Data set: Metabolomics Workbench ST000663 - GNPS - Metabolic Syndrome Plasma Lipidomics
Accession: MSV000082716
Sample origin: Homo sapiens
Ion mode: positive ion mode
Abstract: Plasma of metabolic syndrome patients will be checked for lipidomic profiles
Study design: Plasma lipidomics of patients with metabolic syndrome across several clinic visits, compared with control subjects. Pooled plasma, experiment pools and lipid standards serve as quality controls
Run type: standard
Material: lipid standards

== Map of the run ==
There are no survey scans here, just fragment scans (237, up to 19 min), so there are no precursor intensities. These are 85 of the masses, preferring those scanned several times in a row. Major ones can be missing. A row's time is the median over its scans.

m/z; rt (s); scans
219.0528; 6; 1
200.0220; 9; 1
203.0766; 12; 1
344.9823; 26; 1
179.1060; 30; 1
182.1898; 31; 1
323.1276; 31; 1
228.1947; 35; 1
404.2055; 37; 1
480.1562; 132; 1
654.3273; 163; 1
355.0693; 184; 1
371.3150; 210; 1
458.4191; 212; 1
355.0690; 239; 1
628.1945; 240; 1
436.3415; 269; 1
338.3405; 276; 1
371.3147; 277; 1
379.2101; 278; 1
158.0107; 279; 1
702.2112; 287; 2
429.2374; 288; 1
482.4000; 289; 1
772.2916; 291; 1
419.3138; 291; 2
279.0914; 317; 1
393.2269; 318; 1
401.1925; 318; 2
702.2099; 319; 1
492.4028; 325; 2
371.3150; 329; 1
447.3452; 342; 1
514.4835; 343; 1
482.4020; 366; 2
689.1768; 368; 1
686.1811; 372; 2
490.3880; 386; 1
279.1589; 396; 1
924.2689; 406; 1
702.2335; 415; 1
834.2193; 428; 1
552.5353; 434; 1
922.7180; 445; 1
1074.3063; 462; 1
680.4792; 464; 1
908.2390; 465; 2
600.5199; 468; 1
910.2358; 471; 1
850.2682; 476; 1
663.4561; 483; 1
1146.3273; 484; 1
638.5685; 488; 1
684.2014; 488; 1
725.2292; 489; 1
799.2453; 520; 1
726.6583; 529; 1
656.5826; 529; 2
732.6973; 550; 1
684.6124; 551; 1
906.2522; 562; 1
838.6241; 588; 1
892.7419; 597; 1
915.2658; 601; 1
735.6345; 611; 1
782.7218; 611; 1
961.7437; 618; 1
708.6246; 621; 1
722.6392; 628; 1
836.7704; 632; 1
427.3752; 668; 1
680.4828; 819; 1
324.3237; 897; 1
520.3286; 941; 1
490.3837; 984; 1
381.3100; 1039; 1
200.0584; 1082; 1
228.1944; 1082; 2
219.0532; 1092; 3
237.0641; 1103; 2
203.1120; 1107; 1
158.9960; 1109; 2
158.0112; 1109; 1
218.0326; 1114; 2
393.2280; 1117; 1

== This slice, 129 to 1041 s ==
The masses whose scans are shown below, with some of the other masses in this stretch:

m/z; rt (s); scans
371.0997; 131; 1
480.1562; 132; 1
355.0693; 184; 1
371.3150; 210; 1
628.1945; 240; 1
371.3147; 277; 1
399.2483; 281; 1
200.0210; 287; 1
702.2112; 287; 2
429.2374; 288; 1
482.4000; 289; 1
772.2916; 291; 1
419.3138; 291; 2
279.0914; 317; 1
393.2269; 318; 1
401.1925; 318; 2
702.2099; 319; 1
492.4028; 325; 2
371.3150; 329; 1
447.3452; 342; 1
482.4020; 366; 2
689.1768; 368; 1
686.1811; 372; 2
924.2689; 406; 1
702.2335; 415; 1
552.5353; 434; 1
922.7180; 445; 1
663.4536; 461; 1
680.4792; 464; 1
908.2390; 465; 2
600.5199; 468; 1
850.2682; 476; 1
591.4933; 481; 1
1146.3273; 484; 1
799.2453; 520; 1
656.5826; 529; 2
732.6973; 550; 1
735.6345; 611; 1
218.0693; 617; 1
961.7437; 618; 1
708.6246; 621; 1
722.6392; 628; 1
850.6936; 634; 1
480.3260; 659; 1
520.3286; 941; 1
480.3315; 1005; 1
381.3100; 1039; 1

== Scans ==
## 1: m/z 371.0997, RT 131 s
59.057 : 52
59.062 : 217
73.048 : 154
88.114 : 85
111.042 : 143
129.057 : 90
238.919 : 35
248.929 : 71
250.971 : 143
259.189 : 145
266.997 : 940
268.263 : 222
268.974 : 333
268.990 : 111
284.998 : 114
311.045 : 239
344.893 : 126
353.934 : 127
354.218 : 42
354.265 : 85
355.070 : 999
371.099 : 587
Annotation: Likely siloxane background ion.

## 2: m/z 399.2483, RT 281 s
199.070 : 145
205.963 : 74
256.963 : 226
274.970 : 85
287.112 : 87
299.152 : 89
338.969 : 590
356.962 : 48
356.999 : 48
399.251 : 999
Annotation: Best ion formula, uncertain: C18H40O7P+.

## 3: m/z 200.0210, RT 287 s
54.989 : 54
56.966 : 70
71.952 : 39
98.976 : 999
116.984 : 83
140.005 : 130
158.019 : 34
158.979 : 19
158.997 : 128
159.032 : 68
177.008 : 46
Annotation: Reads as calcium adduct ion (CaC6H10NO4+).

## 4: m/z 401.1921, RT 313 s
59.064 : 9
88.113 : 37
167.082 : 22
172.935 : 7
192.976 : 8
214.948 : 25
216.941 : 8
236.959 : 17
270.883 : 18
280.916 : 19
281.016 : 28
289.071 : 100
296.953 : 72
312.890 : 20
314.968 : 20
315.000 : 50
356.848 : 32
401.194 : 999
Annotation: C21H30NaO6+; most likely C21H30O6 as [M+Na]+. No structure assigned.

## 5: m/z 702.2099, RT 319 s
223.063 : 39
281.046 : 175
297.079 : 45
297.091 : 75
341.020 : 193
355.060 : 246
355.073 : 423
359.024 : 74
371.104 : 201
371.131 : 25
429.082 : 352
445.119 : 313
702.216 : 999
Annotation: Likely siloxane background ion.

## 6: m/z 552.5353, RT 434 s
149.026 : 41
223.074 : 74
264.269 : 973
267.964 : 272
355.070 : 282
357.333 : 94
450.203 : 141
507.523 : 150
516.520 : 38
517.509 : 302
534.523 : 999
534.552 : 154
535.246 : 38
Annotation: C35H70NO3+; most likely C35H69NO3 as [M+H]+. No structure assigned. Class: Sphingolipids.
Fragment ions:
- 264.269: C18H34N+
- 534.523: C35H68NO2+ (H2O lost)

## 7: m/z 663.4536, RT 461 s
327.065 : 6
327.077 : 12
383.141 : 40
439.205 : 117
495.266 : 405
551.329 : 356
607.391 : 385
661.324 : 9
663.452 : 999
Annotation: Tris(2,4-di-tert-butylphenyl)phosphate, C42H63O4P, [M+H]+, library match (level 2). SMILES CC(C)(C)c1cc(C(C)(C)C)ccc1OP(=O)(Oc1ccc(C(C)(C)C)cc1C(C)(C)C)Oc1ccc(C(C)(C)C)cc1C(C)(C)C. Belongs to Organic acids and derivatives / Organic phosphoric acids and derivatives.
Fragment ions:
- 383.141: C22H24O4P+
- 439.205: C26H32O4P+
- 495.266: C30H40O4P+ (C12H24 lost)
- 551.329: C34H48O4P+ (C8H16 lost)
- 607.391: C38H56O4P+ (C4H8 lost)
- 663.452: C42H64O4P+ (precursor)

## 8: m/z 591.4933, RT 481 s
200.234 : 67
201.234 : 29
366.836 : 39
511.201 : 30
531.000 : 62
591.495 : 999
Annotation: The ion is C35H68NaO5+. This ion alone may not settle the call.

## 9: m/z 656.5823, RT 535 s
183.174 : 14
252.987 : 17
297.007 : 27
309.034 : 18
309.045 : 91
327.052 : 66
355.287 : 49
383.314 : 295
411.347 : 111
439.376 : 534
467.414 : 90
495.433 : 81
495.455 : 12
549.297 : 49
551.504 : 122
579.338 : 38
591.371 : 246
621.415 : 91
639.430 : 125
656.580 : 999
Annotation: Lipid: TG 36:0 (C39H74O6, [M+NH4]+).
Fragment ions:
- 383.314: C23H43O4+
- 411.347: C25H47O4+
- 439.376: C27H51O4+
- 551.504: C35H67O4+ (C4H11NO2 lost)
- 656.580: C39H78NO6+ (precursor)

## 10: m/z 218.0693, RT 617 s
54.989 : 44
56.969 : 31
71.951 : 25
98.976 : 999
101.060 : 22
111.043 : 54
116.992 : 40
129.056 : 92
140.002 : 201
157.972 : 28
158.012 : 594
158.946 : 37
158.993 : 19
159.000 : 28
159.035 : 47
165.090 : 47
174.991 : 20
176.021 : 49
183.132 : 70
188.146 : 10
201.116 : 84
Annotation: Reads as calcium adduct ion (CaC7H16NO4+).

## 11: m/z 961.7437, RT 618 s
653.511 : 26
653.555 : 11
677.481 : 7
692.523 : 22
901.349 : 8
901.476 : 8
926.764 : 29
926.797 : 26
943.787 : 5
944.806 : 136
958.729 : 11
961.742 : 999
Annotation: Best ion formula, uncertain: C59H102NaO8+. This ion alone may not settle the call.

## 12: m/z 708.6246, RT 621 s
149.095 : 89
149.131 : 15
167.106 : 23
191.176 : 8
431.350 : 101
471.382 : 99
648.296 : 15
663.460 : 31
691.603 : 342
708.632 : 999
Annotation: Best ion formula, uncertain: C47H82NO3+.
Fragment ions:
- 149.131: C11H17+
- 167.106: C10H15O2+
- 431.350: C28H47O3+
- 471.382: C31H51O3+
- 691.603: C47H79O3+ (NH3 lost)
- 708.632: C47H82NO3+ (precursor)

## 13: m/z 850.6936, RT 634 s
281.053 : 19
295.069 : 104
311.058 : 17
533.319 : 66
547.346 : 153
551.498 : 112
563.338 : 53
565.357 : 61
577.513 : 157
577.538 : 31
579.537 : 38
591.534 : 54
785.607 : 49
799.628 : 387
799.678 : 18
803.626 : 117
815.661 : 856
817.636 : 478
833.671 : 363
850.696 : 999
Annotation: Neutral losses: NH3 to 833.671, H2O + NH3 to 815.661. No confident formula. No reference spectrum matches.

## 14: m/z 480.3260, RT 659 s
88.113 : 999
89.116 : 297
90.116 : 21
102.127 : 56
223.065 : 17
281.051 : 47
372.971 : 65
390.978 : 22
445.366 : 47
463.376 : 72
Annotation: Low-mass fragments fit 102.127 C6H16N+, 88.113 C5H14N+. Candidate ion formulas, none certain: C34H42NO+ 0.10. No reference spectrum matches.

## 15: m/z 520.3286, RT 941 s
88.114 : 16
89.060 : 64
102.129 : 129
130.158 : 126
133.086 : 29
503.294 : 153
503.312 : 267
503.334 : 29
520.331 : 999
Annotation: Best ion formula, uncertain: C22H50NO12+. The call may need more than this one scan.

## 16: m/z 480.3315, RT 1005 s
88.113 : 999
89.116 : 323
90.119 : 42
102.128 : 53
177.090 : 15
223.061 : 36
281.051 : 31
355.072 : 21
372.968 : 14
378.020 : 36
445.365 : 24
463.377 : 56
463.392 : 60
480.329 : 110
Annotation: Low-mass fragments fit 102.128 C6H16N+, 88.113 C5H14N+. No confident formula. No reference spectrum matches.

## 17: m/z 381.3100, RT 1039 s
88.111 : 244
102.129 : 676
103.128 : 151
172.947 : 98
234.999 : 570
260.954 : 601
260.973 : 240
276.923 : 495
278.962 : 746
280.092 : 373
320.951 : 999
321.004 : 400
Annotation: Low-mass fragments fit 102.129 C6H16N+, 88.111 C5H14N+. No confident formula. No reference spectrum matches.

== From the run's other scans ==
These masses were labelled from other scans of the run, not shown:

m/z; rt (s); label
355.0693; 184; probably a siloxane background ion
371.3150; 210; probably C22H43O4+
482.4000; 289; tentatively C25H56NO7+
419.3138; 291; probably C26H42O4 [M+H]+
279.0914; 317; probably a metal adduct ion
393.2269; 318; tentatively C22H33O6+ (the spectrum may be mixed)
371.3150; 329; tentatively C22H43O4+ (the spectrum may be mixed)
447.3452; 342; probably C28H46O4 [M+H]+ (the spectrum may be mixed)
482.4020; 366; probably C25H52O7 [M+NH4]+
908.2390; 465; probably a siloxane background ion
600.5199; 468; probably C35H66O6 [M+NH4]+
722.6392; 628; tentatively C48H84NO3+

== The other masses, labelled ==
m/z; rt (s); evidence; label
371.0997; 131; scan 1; probably a siloxane background ion
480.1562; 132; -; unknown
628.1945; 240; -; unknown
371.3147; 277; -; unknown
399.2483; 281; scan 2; tentatively C18H40O7P+
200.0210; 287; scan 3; probably a calcium adduct ion
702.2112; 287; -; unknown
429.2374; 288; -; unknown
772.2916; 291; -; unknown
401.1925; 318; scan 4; probably C21H30O6 [M+Na]+
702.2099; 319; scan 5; probably a siloxane background ion
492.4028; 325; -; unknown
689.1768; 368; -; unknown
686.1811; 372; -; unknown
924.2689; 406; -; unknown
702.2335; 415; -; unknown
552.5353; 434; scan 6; probably C35H69NO3 [M+H]+
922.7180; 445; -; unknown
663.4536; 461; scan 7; putatively Tris(2,4-di-tert-butylphenyl)phosphate, C42H63O4P [M+H]+, usually a lab contaminant
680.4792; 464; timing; probably [M+NH4]+ of the molecule that gives 663.4536 (putatively Tris(2,4-di-tert-butylphenyl)phosphate), usually a lab contaminant
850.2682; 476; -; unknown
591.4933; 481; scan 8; probably C35H68NaO5+
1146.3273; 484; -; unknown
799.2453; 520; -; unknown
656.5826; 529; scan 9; TG 36:0, C39H74O6 [M+NH4]+
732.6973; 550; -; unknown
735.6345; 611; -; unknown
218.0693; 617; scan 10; probably a calcium adduct ion
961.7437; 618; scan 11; tentatively C59H102NaO8+
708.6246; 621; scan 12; tentatively C47H82NO3+
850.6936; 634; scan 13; unknown
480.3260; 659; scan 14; unknown
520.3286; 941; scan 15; tentatively C22H50NO12+
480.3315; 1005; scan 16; unknown
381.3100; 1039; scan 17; unknown

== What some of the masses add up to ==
- At 461 s, 2 masses probably come from one molecule, putatively Tris(2,4-di-tert-butylphenyl)phosphate (C42H63O4P), usually a lab contaminant: 663.4536 [M+H]+ and 680.4792 [M+NH4]+.